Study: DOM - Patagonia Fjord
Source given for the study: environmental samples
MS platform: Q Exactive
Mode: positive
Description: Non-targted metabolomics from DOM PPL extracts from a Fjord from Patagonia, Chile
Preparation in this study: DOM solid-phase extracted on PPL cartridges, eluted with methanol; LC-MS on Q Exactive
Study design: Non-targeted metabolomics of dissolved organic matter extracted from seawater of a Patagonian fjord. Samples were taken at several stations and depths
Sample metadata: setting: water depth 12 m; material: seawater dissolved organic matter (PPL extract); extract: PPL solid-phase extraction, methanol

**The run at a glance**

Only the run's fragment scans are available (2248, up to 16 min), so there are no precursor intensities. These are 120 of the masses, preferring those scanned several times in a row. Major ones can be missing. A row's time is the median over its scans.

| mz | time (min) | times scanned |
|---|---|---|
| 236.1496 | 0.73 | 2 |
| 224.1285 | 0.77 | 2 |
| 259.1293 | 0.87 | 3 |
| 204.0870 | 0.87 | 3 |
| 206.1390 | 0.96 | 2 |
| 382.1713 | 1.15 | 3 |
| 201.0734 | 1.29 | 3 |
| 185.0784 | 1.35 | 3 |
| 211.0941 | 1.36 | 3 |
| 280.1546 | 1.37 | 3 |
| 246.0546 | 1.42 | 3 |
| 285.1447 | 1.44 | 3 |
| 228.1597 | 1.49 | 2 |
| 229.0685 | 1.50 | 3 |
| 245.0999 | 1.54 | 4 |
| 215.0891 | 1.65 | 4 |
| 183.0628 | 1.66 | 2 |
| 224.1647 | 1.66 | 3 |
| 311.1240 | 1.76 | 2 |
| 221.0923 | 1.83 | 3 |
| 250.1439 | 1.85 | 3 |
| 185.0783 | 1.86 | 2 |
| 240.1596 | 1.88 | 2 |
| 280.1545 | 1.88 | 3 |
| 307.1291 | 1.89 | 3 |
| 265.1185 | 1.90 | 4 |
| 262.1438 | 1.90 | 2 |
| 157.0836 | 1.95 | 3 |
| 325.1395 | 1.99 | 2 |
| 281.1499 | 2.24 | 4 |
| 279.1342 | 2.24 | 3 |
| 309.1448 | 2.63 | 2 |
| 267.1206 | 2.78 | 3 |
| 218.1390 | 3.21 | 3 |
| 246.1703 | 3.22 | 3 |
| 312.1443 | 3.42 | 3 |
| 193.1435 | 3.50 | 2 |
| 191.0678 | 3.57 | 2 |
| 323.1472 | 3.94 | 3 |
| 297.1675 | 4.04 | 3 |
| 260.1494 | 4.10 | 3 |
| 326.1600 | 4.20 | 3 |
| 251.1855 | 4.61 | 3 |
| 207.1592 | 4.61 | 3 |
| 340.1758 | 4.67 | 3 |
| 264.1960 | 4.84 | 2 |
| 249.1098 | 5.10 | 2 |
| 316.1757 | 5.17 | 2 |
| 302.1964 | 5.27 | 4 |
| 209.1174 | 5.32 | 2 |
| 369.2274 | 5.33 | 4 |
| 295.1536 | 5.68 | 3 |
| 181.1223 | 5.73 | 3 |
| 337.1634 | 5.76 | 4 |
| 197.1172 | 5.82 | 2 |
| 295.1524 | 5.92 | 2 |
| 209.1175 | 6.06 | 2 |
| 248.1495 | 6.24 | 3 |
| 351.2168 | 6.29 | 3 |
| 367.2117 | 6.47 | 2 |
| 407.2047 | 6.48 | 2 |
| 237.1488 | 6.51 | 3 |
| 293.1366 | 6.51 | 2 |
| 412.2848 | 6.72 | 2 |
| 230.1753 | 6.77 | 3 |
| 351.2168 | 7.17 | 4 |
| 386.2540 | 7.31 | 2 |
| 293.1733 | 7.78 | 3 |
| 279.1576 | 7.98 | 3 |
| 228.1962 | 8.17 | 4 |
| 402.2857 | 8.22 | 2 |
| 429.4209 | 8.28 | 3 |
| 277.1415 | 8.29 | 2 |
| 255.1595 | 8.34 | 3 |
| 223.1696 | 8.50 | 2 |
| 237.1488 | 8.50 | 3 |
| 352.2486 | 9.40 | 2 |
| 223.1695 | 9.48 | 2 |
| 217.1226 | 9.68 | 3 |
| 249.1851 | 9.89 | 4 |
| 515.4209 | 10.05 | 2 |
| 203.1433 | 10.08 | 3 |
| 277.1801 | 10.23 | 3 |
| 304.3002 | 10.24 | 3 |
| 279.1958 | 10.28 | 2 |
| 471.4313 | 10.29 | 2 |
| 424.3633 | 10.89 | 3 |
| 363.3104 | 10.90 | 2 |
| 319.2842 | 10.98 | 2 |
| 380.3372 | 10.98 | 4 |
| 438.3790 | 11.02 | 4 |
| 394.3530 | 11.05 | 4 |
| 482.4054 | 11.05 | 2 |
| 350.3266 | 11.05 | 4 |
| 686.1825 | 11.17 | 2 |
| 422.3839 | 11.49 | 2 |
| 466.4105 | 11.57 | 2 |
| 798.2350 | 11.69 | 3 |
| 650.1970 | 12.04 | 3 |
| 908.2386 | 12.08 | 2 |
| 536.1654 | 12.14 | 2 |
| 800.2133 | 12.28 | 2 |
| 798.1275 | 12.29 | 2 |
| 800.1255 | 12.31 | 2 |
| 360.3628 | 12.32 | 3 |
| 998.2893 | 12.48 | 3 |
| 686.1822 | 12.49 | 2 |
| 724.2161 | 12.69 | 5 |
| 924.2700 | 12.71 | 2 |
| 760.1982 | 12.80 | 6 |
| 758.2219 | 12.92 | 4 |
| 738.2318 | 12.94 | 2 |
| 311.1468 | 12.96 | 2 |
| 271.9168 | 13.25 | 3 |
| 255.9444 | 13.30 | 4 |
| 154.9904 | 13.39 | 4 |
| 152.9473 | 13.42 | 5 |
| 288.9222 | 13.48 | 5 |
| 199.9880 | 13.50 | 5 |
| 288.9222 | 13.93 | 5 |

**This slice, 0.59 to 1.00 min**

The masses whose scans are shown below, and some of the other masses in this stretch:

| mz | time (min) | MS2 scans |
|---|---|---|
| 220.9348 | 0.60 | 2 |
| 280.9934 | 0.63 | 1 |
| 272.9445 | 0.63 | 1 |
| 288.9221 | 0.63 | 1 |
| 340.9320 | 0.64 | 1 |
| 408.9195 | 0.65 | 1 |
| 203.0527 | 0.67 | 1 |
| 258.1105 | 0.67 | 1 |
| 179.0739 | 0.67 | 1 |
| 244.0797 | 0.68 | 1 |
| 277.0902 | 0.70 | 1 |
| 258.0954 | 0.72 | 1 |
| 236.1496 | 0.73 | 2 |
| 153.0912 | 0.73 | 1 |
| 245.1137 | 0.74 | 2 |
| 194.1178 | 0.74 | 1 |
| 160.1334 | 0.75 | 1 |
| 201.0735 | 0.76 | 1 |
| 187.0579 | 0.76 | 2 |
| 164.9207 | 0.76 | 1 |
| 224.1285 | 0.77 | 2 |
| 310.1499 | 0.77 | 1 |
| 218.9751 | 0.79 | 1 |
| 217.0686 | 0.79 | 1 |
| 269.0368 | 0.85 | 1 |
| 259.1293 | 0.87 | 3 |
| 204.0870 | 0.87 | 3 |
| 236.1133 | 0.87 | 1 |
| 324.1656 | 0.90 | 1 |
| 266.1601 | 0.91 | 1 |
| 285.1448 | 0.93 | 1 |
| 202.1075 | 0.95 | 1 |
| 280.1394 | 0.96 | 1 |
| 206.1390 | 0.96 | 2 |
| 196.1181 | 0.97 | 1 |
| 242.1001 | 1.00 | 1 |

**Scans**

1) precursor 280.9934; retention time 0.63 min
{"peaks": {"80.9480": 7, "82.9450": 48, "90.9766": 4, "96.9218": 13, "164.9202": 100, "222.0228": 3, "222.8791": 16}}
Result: Reads as inorganic or metal-containing ion. (p = 0.80)

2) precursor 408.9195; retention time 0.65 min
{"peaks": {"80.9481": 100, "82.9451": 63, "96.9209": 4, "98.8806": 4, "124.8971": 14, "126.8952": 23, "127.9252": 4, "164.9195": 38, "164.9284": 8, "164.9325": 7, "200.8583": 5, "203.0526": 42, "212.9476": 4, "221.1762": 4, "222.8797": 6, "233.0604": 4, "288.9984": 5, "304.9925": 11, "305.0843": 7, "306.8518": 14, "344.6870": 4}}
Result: Reads as inorganic or metal-containing ion. (p = 0.80)

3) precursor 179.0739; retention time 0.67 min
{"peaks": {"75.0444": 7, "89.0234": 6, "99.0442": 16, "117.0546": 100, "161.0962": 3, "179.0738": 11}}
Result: [M]+ of C7H15O3S: (4-carboxy-3-hydroxybutyl)-dimethylsulfanium, C[S+](C)CCC(O)CC(=O)O, or an isomer much like it. (p = 0.95).
Peak formulas, by exact mass:
  75.0444 C3H7O2+
  89.0234 C3H5O3+ (loss of C4H10S)
  99.0442 C5H7O2+
  117.0546 C5H9O3+ (loss of C2H6S)
  179.0738 precursor

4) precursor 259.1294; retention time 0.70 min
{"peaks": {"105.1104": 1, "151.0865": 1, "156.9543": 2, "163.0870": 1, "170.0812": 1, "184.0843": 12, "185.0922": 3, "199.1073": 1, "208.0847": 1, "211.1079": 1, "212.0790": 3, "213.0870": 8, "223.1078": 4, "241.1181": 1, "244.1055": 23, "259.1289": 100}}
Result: Likely formula C11H18N2O5 ([M+H]+, ion C11H19N2O5+). (p = 1.00).
Peak formulas, by exact mass:
  151.0865 C8H11N2O+
  163.0870 C9H11N2O+
  170.0812 C8H12NO3+ (loss of C3H7NO2)
  184.0843 C8H12N2O3+•
  185.0922 C8H13N2O3+ (loss of C3H6O2)
  199.1073 C9H15N2O3+ (loss of C2H4O2)
  211.1079 C10H15N2O3+ (loss of CH4O2)
  212.0790 C9H12N2O4+•
  213.0870 C9H13N2O4+ (loss of C2H6O)
  223.1078 C11H15N2O3+ (loss of 2 H2O)
  241.1181 C11H17N2O4+ (loss of H2O)
  244.1055 C10H16N2O5+•
  259.1289 precursor
Candidates for C11H18N2O5 [M+H]+, with the chance of each:
  aplysiapalythine C, CN=C1CC(O)(CO)CC(NCC(=O)O)=C1OC (0.29)
  COC1=C(NC=C(O)CO)CC(O)(CO)CC1=N (in silico) (0.06)
  something else (0.65)

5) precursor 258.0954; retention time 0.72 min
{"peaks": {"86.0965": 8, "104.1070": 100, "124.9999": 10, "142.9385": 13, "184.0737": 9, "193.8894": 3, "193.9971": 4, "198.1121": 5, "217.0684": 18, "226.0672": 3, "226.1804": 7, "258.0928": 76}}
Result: Low-mass fragments fit 104.1070 C5H14NO+, 86.0965 C5H12N+. Often a marker: 104.1070 (choline); isomers are possible. Ranked ion formulas (unconfirmed): C15H16NOS+ 0.09. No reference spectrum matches.

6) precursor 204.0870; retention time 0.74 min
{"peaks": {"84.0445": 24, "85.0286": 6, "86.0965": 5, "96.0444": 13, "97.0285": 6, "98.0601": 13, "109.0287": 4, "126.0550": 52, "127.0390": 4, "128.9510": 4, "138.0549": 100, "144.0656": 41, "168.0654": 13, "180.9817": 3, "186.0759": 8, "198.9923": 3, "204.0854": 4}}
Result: The ion is C8H14NO5+. (p = 1.00). Likely class: Organooxygen compounds.
Peak formulas, by exact mass:
  84.0445 C4H6NO+
  85.0286 C4H5O2+
  86.0965 C5H12N+
  96.0444 C5H6NO+
  97.0285 C5H5O2+
  98.0601 C5H8NO+
  126.0550 C6H8NO2+ (loss of C2H6O3)
  138.0549 C7H8NO2+
  144.0656 C6H10NO3+ (loss of C2H4O2)
  168.0654 C8H10NO3+ (loss of 2 H2O)
  186.0759 C8H12NO4+ (loss of H2O)
  204.0854 precursor

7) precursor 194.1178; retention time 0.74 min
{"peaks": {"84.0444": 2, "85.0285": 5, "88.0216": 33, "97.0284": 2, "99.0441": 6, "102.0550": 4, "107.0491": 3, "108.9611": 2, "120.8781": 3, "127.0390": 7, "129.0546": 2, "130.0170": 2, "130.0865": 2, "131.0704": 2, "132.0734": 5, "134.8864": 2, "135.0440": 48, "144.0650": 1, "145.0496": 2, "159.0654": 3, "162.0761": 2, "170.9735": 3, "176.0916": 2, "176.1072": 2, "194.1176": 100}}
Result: The ion is C11H16NO2+. (p = 0.96).
Peak formulas, by exact mass:
  84.0444 C4H6NO+
  85.0285 C4H5O2+
  99.0441 C5H7O2+ (loss of C6H9N)
  102.0550 C4H8NO2+ (loss of C7H8)
  107.0491 C7H7O+ (loss of C4H9NO)
  135.0440 C8H7O2+ (loss of C3H9N)
  194.1176 precursor

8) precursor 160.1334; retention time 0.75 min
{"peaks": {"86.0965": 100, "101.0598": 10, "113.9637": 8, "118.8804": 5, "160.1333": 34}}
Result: The ion is C8H18NO2+. (p = 1.00). Likely class: Carboxylic acids and derivatives.
Peak formulas, by exact mass:
  86.0965 C5H12N+ (loss of C3H6O2)
  101.0598 C5H9O2+ (loss of C3H9N)
  160.1333 precursor

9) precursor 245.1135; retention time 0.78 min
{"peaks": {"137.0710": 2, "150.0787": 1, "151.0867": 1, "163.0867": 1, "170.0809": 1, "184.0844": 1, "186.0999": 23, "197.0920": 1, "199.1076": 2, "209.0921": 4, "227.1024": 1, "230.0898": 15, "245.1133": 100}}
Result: [M+H]+ of C10H16N2O5, probably Palythine, COC1=C(NCC(=O)O)CC(O)(CO)CC1=N. (p = 0.79). Likely class: Carboxylic acids and derivatives.
Peak formulas, by exact mass:
  137.0710 C7H9N2O+
  151.0867 C8H11N2O+ (loss of C2H6O4)
  170.0809 C8H12NO3+ from *C1=C(OC)C(=N)CC(O)(CO)C1
  197.0920 C9H13N2O3+ (loss of CH4O2)
  199.1076 C9H15N2O3+ (loss of CH2O2)
  209.0921 C10H13N2O3+ (loss of 2 H2O)
  227.1024 C10H15N2O4+ (loss of H2O)
  230.0898 C9H14N2O5+•
  245.1133 precursor
Candidates for C10H16N2O5 [M+H]+, with the chance of each:
  Palythine, COC1=C(NCC(=O)O)CC(O)(CO)CC1=N (0.79)
  something else (0.21)

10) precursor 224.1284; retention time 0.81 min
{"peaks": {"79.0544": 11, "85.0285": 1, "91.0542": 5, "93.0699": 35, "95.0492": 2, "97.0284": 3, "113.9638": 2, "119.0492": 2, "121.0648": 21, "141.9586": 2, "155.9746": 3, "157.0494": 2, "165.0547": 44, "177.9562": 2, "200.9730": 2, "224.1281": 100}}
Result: The ion is C12H18NO3+. (p = 0.99).
Peak formulas, by exact mass:
  79.0544 C6H7+
  91.0542 C7H7+
  93.0699 C7H9+
  95.0492 C6H7O+
  97.0284 C5H5O2+
  119.0492 C8H7O+
  121.0648 C8H9O+
  165.0547 C9H9O3+ (loss of C3H9N)
  224.1281 precursor

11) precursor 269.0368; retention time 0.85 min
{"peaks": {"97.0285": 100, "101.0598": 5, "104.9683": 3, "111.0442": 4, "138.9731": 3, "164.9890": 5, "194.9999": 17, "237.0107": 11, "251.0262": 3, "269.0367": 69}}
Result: Mass differences fit CH4O to 237.0107. Ranked ion formulas (unconfirmed): C16H10ClO2+ 0.24; C15H10O3P+ 0.12. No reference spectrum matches.

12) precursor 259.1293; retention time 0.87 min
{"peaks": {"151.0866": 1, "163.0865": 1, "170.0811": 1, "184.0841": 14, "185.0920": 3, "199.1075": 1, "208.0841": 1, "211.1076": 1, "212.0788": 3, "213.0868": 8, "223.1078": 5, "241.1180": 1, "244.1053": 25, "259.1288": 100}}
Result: Likely formula C11H18N2O5 ([M+H]+, ion C11H19N2O5+). (p = 1.00).
Peak formulas, by exact mass:
  151.0866 C8H11N2O+
  163.0865 C9H11N2O+
  170.0811 C8H12NO3+ (loss of C3H7NO2)
  184.0841 C8H12N2O3+•
  185.0920 C8H13N2O3+ (loss of C3H6O2)
  199.1075 C9H15N2O3+ (loss of C2H4O2)
  211.1076 C10H15N2O3+ (loss of CH4O2)
  212.0788 C9H12N2O4+•
  213.0868 C9H13N2O4+ (loss of C2H6O)
  223.1078 C11H15N2O3+ (loss of 2 H2O)
  241.1180 C11H17N2O4+ (loss of H2O)
  244.1053 C10H16N2O5+•
  259.1288 precursor
Candidates for C11H18N2O5 [M+H]+, with the chance of each:
  aplysiapalythine C, CN=C1CC(O)(CO)CC(NCC(=O)O)=C1OC (0.29)
  COC1=C(NC=C(O)CO)CC(O)(CO)CC1=N (in silico) (0.06)
  something else (0.65)

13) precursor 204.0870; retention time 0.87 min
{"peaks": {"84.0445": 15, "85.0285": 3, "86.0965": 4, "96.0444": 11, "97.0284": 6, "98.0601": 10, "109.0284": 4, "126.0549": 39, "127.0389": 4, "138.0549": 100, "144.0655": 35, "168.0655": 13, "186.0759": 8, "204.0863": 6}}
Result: The ion is C8H14NO5+. (p = 1.00). Likely class: Organooxygen compounds. Possibly formed in the source.
Peak formulas, by exact mass:
  84.0445 C4H6NO+
  86.0965 C5H12N+
  96.0444 C5H6NO+
  97.0284 C5H5O2+
  98.0601 C5H8NO+
  109.0284 C6H5O2+
  126.0549 C6H8NO2+ (loss of C2H6O3)
  138.0549 C7H8NO2+
  144.0655 C6H10NO3+ (loss of C2H4O2)
  168.0655 C8H10NO3+ (loss of 2 H2O)
  186.0759 C8H12NO4+ (loss of H2O)
  204.0863 precursor

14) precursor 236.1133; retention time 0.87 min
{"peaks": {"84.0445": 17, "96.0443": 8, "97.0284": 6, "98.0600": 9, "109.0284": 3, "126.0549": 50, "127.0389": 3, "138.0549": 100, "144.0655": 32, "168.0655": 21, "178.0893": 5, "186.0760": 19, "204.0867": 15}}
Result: [M+H]+ of C9H17NO6; probably Methyl 2-acetamido-2-deoxy-glucopyranoside, COC1OC(CO)C(O)C(O)C1NC(C)=O or a near isomer. (p = 0.78). Likely class: Organooxygen compounds.
Peak formulas, by exact mass:
  84.0445 C4H6NO+
  96.0443 C5H6NO+
  97.0284 C5H5O2+
  98.0600 C5H8NO+
  126.0549 C6H8NO2+
  138.0549 C7H8NO2+
  144.0655 C6H10NO3+ (loss of C3H8O3)
  168.0655 C8H10NO3+
  186.0760 C8H12NO4+
  204.0867 C8H14NO5+ (loss of CH4O)

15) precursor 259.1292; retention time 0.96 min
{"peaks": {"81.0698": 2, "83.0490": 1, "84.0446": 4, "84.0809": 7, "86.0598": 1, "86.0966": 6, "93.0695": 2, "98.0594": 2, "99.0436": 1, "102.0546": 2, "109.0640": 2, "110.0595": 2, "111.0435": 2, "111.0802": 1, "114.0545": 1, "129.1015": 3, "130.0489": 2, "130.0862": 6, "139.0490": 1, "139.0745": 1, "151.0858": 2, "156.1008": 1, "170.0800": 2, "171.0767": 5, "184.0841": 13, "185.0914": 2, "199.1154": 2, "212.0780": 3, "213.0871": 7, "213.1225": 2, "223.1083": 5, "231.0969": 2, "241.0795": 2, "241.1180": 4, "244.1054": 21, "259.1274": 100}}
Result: Likely formula C11H18N2O5 ([M+H]+, ion C11H19N2O5+). (p = 0.92).
Peak formulas, by exact mass:
  81.0698 C6H9+
  83.0490 C5H7O+
  84.0446 C4H6NO+
  84.0809 C5H10N+
  86.0598 C4H8NO+
  86.0966 C5H12N+
  93.0695 C7H9+
  98.0594 C5H8NO+
  99.0436 C5H7O2+
  102.0546 C4H8NO2+
  109.0640 C7H9O+
  110.0595 C6H8NO+
  111.0435 C6H7O2+
  111.0802 C7H11O+
  114.0545 C5H8NO2+
  129.1015 C6H13N2O+
  130.0489 C5H8NO3+
  130.0862 C6H12NO2+
  139.0745 C8H11O2+
  151.0858 C8H11N2O+
  171.0767 C7H11N2O3+ (loss of C4H8O2)
  184.0841 C8H12N2O3+•
  185.0914 C8H13N2O3+ (loss of C3H6O2)
  213.0871 C9H13N2O4+ (loss of C2H6O)
  213.1225 C10H17N2O3+ (loss of CH2O2)
  223.1083 C11H15N2O3+ (loss of 2 H2O)
  231.0969 C9H15N2O5+ (loss of C2H4)
  241.1180 C11H17N2O4+ (loss of H2O)
  244.1054 C10H16N2O5+•
  259.1274 precursor

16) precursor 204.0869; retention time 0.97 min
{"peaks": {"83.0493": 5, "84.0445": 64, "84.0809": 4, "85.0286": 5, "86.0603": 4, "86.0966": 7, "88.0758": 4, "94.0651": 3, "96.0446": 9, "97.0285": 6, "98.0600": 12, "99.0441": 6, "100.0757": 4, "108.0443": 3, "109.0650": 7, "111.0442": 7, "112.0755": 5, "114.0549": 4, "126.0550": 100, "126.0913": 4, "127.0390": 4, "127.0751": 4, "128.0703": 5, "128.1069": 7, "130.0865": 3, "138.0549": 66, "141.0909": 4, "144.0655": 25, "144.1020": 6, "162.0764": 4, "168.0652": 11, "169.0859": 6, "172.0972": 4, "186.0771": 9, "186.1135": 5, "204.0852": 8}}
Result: The ion is C8H14NO5+. (p = 1.00). Likely class: Organooxygen compounds.
Peak formulas, by exact mass:
  83.0493 C5H7O+
  84.0445 C4H6NO+
  84.0809 C5H10N+
  85.0286 C4H5O2+
  86.0603 C4H8NO+
  86.0966 C5H12N+
  88.0758 C4H10NO+
  96.0446 C5H6NO+
  97.0285 C5H5O2+
  98.0600 C5H8NO+
  99.0441 C5H7O2+
  109.0650 C7H9O+ (loss of CH5NO4)
  111.0442 C6H7O2+ (loss of C2H7NO3)
  112.0755 C6H10NO+ (loss of C2H4O4)
  126.0550 C6H8NO2+ (loss of C2H6O3)
  128.0703 C6H10NO2+ (loss of C2H4O3)
  138.0549 C7H8NO2+
  144.0655 C6H10NO3+ (loss of C2H4O2)
  168.0652 C8H10NO3+ (loss of 2 H2O)
  204.0852 precursor

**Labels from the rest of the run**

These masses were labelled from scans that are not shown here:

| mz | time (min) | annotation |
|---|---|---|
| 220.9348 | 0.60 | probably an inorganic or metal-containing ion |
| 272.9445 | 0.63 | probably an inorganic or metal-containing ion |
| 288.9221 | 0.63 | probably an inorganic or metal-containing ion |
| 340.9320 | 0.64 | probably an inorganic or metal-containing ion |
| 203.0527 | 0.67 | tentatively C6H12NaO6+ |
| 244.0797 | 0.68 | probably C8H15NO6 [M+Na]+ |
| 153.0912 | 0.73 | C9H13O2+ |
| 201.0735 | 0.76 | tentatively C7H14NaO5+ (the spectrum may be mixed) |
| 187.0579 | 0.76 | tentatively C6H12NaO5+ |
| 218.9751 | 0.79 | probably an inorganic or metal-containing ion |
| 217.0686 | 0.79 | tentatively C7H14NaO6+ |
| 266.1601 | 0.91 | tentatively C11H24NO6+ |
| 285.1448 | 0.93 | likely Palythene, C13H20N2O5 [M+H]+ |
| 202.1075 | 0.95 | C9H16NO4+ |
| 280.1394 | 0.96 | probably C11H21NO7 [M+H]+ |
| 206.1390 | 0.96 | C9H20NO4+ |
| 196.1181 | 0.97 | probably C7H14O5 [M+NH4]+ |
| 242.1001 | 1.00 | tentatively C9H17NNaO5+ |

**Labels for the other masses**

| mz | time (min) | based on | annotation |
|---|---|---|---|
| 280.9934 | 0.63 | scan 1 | probably an inorganic or metal-containing ion |
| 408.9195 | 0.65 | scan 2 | probably an inorganic or metal-containing ion |
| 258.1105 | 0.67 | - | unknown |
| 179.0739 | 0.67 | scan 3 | (4-carboxy-3-hydroxybutyl)-dimethylsulfanium or an isomer, C7H15O3S [M]+ |
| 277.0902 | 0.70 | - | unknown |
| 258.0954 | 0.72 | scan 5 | unknown |
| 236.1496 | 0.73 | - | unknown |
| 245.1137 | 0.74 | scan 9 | likely Palythine, C10H16N2O5 [M+H]+ |
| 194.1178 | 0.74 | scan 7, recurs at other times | C11H16NO2+ (perhaps background, or a peak's tail) |
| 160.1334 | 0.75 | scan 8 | C8H18NO2+ |
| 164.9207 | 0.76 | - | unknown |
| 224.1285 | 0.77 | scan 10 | C12H18NO3+ |
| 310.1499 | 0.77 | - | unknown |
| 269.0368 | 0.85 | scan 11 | unknown |
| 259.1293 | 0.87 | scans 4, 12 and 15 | probably C11H18N2O5 [M+H]+ |
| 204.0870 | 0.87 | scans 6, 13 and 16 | C8H14NO5+ |
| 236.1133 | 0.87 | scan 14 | likely Methyl 2-acetamido-2-deoxy-glucopyranoside or an isomer, C9H17NO6 [M+H]+ |
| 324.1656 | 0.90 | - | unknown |